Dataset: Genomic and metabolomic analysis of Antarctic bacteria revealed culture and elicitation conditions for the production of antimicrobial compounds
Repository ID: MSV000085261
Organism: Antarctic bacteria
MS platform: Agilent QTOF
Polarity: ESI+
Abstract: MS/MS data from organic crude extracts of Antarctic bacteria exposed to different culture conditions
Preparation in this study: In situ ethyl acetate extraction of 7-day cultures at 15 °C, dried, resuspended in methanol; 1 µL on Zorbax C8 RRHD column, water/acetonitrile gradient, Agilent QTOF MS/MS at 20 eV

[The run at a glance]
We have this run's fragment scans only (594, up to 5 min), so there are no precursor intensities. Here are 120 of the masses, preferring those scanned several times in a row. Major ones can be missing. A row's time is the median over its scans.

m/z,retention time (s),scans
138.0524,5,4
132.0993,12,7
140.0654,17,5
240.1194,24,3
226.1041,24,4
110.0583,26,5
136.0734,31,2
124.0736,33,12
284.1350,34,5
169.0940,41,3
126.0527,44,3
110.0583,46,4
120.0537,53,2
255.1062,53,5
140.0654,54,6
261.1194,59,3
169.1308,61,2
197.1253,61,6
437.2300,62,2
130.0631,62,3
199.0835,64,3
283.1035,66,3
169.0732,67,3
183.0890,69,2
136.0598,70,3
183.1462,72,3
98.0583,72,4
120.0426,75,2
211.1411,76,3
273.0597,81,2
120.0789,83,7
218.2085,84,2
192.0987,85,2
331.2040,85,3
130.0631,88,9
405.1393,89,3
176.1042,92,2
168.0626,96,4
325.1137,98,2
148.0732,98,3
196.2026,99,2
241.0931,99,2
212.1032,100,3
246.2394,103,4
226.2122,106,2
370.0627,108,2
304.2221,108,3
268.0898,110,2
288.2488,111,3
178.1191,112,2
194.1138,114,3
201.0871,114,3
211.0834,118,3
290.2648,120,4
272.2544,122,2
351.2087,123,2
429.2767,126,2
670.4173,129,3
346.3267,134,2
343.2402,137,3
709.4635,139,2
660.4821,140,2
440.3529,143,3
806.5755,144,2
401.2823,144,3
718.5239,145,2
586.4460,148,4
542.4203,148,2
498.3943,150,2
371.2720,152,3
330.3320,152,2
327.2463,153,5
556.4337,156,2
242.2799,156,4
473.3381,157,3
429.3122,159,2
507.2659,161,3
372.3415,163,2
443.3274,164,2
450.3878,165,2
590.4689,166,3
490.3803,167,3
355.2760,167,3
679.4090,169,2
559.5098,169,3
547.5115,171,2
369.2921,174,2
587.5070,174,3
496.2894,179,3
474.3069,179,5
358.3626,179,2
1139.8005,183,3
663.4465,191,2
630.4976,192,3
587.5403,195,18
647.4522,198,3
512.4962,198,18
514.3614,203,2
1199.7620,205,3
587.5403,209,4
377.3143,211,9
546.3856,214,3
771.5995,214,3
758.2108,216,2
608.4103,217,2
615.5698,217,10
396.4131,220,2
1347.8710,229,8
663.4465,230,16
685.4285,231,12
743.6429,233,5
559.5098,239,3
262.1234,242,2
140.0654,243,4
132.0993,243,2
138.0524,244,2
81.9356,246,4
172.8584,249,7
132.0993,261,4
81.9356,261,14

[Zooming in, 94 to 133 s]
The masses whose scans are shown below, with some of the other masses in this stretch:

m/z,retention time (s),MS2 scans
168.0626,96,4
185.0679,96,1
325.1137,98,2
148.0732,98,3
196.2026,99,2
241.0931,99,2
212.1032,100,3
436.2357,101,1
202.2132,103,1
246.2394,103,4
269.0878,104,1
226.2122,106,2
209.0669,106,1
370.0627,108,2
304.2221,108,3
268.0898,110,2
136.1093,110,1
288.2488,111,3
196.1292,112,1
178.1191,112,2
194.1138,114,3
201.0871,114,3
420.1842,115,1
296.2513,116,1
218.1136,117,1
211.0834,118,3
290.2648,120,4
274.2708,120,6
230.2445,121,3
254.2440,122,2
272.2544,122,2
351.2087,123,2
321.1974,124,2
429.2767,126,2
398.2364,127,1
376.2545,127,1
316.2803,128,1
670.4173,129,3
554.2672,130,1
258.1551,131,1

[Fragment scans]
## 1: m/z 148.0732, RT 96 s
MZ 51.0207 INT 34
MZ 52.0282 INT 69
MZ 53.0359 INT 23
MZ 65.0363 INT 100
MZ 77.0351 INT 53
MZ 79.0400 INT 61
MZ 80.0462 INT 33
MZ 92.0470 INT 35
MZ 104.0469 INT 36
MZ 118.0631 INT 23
Tentative composition C7H11NNaO+. Another ion of the same compound would help confirm this. Estimated probability 0.59.
Peak formulas, by exact mass:
118.0631 = C6H9NNa+ (CH2O lost)
104.0469 = C5H7NNa+ (C2H4O lost)
92.0470 = C4H7NNa+ (C3H4O lost)
80.0462 = C3H7NNa+ (C4H4O lost)

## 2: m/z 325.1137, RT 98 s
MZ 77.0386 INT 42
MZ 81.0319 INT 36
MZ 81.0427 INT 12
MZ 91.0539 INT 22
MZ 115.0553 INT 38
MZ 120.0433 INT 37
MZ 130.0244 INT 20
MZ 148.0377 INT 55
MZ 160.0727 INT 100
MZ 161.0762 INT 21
C18H17N2O4+; most likely C18H16N2O4 as [M+H]+. No structure assigned. This scan alone may not settle the call. Estimated probability 0.82.
Peak formulas, by exact mass:
148.0377 = C8H6NO2+
120.0433 = C7H6NO+
115.0553 = C9H7+
91.0539 = C7H7+
81.0319 = C5H5O+
77.0386 = C6H5+

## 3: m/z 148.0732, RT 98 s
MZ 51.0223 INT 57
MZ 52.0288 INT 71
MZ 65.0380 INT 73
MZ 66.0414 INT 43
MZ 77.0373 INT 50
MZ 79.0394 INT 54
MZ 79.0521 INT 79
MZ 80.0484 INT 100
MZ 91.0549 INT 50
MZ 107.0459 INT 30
Tentative composition C7H11NNaO+. Another ion of the same compound would help confirm this. Estimated probability 0.61.
Peak formulas, by exact mass:
107.0459 = C5H8NaO+ (C2H3N lost)
91.0549 = C7H7+
65.0380 = C5H5+ (C2H6NNaO lost)
51.0223 = C4H3+ (C3H8NNaO lost)

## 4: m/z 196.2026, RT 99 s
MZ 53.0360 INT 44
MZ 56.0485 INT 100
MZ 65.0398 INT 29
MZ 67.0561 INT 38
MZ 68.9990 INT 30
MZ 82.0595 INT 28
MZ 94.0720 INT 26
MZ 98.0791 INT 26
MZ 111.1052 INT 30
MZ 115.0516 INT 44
No confident match or formula.

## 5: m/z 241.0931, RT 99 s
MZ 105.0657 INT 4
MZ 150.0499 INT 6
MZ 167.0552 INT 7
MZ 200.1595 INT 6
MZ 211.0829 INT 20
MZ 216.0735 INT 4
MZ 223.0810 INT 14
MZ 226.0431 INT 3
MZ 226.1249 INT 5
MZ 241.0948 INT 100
Neutral losses: H2O to 223.0810, CH2O to 211.0829. Tentative formulas, best first: C9H13N4O4+, score 0.77. Top candidate: [M+H]+ of C9H12N4O4. Assuming C9H13N4O4+: assigned product ions: 223.0810 C9H11N4O3+, 211.0829 C8H11N4O3+, 167.0552 C6H7N4O2+, 150.0499 C3H8N3O4+, 105.0657 C3H9N2O2+.

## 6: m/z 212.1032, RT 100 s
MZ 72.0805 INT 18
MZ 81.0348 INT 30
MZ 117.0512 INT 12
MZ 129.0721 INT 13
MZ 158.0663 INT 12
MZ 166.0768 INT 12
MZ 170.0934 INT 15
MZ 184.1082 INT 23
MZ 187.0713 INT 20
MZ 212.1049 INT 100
Tentative composition C12H15NNaO+. Another ion of the same compound would help confirm this.

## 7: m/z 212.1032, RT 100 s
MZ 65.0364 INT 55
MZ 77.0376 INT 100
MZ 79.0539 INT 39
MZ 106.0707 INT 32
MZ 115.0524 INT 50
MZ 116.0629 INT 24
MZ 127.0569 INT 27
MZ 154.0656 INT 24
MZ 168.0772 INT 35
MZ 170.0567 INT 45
Tentative composition C12H15NNaO+. Another ion of the same compound would help confirm this. Estimated probability 0.76.
Peak formulas, by exact mass:
170.0567 = C9H9NNaO+ (C3H6 lost)
168.0772 = C10H11NNa+ (C2H4O lost)
79.0539 = C6H7+
77.0376 = C6H5+

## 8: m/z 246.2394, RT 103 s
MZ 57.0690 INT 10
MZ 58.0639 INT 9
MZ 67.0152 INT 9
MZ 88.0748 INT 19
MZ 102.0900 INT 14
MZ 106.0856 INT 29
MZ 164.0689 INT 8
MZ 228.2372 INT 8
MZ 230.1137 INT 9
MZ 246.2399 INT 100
The ion is C14H32NO2+. This scan alone may not settle the call.

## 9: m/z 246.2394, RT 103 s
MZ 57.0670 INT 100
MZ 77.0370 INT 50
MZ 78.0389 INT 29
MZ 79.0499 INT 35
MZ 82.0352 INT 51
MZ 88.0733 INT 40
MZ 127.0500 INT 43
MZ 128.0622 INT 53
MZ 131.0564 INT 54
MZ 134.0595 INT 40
The ion is C14H32NO2+. This scan alone may not settle the call. Some main peaks are unassigned, so the spectrum may be mixed.

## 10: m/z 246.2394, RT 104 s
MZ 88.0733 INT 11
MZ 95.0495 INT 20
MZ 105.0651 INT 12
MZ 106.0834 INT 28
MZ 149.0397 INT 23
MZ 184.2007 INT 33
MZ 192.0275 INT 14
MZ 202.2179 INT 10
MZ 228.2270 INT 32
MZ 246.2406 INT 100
The ion is C14H32NO2+. This scan alone may not settle the call.

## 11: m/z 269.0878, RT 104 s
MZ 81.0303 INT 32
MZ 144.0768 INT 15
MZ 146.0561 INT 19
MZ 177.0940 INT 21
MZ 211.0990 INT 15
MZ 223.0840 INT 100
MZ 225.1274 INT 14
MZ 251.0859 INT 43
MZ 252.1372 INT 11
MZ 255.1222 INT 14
Neutral losses: CH2O2 to 223.0840.

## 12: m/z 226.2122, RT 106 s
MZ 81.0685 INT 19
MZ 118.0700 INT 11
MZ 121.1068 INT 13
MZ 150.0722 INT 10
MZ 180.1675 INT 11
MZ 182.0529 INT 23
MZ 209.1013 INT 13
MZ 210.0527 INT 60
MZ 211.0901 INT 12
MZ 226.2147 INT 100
Unassigned.

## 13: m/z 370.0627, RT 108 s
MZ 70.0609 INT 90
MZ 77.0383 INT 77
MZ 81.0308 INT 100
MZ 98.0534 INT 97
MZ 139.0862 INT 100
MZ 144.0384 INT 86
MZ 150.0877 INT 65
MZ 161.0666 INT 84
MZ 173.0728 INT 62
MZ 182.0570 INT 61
No annotation.

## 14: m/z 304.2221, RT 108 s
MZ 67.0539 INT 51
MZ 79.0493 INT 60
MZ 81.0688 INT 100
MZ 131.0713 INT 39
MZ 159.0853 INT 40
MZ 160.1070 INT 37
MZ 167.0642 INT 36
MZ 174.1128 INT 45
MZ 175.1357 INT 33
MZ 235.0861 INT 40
Tentative formulas, best first: C14H30N3O4+, score 0.13.

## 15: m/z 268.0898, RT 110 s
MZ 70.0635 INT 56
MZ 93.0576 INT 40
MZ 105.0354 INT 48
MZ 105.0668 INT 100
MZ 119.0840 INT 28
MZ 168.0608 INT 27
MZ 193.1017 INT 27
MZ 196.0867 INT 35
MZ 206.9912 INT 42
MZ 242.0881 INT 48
Low-mass fragments fit 70.0635 C4H8N+. Often a marker: 70.0635 (proline immonium); isomers are possible.

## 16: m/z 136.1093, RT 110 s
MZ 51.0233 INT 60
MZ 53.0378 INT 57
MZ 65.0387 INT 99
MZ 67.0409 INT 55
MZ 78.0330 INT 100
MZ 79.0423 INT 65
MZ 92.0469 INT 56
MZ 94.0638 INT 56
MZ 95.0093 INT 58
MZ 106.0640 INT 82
Unassigned.

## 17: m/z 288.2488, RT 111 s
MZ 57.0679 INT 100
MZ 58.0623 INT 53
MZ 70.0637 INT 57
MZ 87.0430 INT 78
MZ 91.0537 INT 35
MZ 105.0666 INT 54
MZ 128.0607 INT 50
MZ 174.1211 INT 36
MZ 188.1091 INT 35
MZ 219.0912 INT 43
Low-mass fragments fit 87.0430 C4H7O2+, 70.0637 C4H8N+. Often a marker: 70.0637 (proline immonium); isomers are possible.

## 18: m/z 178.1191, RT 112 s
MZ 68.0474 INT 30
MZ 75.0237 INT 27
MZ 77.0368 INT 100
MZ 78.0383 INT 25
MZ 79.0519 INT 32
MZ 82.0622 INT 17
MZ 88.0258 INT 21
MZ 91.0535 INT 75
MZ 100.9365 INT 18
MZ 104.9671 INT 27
No confident match or formula.

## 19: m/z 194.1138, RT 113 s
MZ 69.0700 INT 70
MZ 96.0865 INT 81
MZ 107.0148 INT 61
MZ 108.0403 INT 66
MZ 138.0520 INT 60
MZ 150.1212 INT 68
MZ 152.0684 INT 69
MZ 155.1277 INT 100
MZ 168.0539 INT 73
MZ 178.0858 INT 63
Neutral losses: C3H6 to 152.0684, C4H8 to 138.0520. Low-mass fragments fit 69.0700 C5H9+.

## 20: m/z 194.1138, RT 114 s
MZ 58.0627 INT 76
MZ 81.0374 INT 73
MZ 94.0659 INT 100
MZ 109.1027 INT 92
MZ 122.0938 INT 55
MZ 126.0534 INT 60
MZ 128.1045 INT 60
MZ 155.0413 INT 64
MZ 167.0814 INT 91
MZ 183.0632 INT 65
Unknown.

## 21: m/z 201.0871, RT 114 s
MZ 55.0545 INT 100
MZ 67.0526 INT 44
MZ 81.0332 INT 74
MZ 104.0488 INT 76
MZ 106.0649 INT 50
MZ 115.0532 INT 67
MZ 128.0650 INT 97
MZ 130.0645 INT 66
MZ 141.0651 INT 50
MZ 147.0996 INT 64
Tentative composition C11H14NaO2+. Another ion of the same compound would help confirm this. Some main peaks are unassigned, so the spectrum may be mixed.

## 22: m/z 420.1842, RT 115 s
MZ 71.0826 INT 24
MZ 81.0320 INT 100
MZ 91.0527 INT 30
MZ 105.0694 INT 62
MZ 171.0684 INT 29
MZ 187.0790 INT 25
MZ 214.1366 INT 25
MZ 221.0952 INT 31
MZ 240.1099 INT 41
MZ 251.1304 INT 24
Tentative formulas, best first: C22H25F3N3O2+, score 0.87. Top candidate: [M+H]+ of C22H24F3N3O2. Assuming C22H25F3N3O2+: fragment formulas: 240.1099 C14H14N3O+, 214.1366 C7H18F2N3O2+, 91.0527 C7H7+.

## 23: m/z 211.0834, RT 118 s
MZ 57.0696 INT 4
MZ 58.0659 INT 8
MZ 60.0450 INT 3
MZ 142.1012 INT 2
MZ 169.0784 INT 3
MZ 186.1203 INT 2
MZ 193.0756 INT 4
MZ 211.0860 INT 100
Tentative composition C13H11N2O+. This scan alone may not settle the call.

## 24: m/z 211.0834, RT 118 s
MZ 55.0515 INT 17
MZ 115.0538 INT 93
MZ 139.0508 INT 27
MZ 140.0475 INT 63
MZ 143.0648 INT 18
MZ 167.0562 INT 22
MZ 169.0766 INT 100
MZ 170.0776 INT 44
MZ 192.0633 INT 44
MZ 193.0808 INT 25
Tentatively 1-acetyl beta carboline, CC(=O)c1nccc2c1[nH]c1ccccc12 or a related isomer (C13H10N2O, [M+H]+). This scan alone may not settle the call. Estimated probability 0.52.
Peak formulas, by exact mass:
169.0766 = C11H9N2+ (C2H2O lost)
140.0475 = C10H6N+ (C3H5NO lost)
115.0538 = C9H7+ (C4H4N2O lost)
Structure candidates for C13H10N2O [M+H]+, most likely first:
1-acetyl beta carboline, CC(=O)c1nccc2c1[nH]c1ccccc12, p=0.39
1-(1H-perimidin-2-yl)ethanone, CC(=O)C1=Nc2cccc3cccc(c23)N1, p=0.05
1-(9H-pyrido[3,4-b]indol-4-yl)ethanone, CC(=O)c1cncc2[nH]c3ccccc3c12, p=0.03
other, p=0.53

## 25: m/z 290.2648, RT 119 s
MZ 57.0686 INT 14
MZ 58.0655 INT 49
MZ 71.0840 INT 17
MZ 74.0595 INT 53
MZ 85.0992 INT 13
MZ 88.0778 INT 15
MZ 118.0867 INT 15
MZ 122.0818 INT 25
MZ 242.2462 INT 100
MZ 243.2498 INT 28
C16H36NO3+; most likely C16H35NO3 as [M+H]+. No structure assigned. Estimated probability 0.88. Class: Organonitrogen compounds.
Peak formulas, by exact mass:
242.2462 = C15H32NO+ (CH4O2 lost)
122.0818 = C4H12NO3+
118.0867 = C5H12NO2+
74.0595 = C3H8NO+
71.0840 = C5H11+
58.0655 = C3H8N+
57.0686 = C4H9+
Structure candidates for C16H35NO3 [M+H]+, most likely first:
N,N-bis(2-hydroxyethyl)dodecan-1-amine oxide, CCCCCCCCCCCC[N+]([O-])(CCO)CCO, p=0.49
other, p=0.51

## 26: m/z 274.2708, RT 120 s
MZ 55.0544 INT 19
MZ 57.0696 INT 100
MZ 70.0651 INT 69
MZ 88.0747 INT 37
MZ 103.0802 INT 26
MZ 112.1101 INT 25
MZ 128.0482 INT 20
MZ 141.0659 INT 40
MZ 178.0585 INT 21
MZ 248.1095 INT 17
C16H36NO2+; most likely C16H35NO2 as [M+H]+. No structure assigned. This scan alone may not settle the call. Estimated probability 0.87.
Peak formulas, by exact mass:
112.1101 = C7H14N+
88.0747 = C4H10NO+
70.0651 = C4H8N+
57.0696 = C4H9+
55.0544 = C4H7+
Structure candidates, most likely first:
Lauryldiethanolamine, CCCCCCCCCCCCN(CCO)CCO as [M+H]+, p=0.39
Palmitic acid, CCCCCCCCCCCCCCCC(=O)O as [M+NH4]+, p=0.10
other, p=0.51

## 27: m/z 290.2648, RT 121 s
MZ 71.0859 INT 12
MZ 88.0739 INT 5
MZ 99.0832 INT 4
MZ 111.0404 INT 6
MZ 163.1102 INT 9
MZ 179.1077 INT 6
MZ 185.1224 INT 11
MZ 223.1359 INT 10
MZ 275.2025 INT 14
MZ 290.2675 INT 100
The ion is C16H36NO3+. This scan alone may not settle the call.

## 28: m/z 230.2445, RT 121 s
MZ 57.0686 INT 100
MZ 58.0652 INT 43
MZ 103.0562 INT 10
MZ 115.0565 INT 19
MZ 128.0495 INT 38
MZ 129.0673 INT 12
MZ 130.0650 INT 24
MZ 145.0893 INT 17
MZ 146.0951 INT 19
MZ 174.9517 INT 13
The ion is C14H32NO+. This scan alone may not settle the call. Some main peaks are unassigned, so the spectrum may be mixed.

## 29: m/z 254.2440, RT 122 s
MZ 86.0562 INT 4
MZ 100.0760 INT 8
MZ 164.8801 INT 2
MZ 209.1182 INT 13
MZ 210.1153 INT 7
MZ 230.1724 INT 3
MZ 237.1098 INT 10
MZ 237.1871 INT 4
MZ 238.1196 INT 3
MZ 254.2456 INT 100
Tentative composition C16H32NO+. This scan alone may not settle the call.

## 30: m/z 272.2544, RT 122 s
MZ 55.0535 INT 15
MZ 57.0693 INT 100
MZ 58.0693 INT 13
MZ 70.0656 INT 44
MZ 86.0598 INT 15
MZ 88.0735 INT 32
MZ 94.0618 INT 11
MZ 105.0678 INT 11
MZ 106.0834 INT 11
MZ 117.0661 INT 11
C16H34NO2+; most likely C16H33NO2 as [M+H]+. No structure assigned. This scan alone may not settle the call. Estimated probability 0.87.
Peak formulas, by exact mass:
86.0598 = C4H8NO+
70.0656 = C4H8N+
57.0693 = C4H9+
55.0535 = C4H7+
Structure candidates for C16H33NO2 [M+H]+, most likely first:
delmopinol, CCCC(CCC)CCCC1COCCN1CCO, p=0.42
other, p=0.58

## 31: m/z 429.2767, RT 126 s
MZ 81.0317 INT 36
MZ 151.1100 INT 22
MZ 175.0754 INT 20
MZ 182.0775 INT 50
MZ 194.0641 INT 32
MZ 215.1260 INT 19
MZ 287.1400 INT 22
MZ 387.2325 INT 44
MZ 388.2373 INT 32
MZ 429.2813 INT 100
Neutral losses: C3H6 to 387.2325.

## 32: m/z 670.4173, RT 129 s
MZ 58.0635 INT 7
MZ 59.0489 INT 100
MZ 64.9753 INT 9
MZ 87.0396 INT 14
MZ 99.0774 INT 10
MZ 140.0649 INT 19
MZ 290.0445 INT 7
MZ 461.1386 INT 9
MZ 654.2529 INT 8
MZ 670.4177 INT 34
Low-mass fragments fit 59.0489 C3H7O+, 58.0635 C3H8N+.

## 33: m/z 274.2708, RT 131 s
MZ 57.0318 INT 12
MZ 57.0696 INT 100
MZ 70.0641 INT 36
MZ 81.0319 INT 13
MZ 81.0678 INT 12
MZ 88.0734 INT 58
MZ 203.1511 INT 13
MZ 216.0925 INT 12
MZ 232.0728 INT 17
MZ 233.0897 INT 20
The ion is C16H36NO2+. This scan alone may not settle the call. Some main peaks are unassigned, so the spectrum may be mixed.

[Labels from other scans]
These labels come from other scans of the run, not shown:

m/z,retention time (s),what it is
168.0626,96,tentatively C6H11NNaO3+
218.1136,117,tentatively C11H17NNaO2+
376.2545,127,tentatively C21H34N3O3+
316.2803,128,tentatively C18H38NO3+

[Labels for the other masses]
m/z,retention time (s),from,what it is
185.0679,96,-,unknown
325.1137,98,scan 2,probably C18H16N2O4 [M+H]+
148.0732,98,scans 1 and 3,tentatively C7H11NNaO+
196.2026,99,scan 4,unknown
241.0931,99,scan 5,unknown
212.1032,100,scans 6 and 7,tentatively C12H15NNaO+
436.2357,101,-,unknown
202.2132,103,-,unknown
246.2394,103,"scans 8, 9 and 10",probably C14H32NO2+
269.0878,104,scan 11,unknown
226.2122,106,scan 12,unknown
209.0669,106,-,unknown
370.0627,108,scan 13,unknown
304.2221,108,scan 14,unknown
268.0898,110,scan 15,unknown
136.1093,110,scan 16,unknown
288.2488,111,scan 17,unknown
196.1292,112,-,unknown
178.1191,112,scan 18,unknown
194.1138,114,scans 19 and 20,unknown
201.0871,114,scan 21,tentatively C11H14NaO2+ (the spectrum may be mixed)
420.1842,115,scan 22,unknown
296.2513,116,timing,probably [M+Na]+ of the molecule that gives 274.2708 (C16H35NO2)
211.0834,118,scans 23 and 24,"tentatively 1-acetyl beta carboline or an isomer, C13H10N2O [M+H]+"
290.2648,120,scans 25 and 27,probably C16H35NO3 [M+H]+
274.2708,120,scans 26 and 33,probably C16H35NO2 [M+H]+
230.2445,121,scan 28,probably C14H32NO+ (the spectrum may be mixed)
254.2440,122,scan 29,tentatively C16H32NO+
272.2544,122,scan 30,probably C16H33NO2 [M+H]+
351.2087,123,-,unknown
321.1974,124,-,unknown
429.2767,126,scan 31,unknown
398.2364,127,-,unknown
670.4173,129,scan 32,unknown
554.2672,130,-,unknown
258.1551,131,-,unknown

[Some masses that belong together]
- At 120 s, 2 masses probably come from one molecule, C16H35NO2: 274.2708 [M+H]+ and 296.2513 [M+Na]+.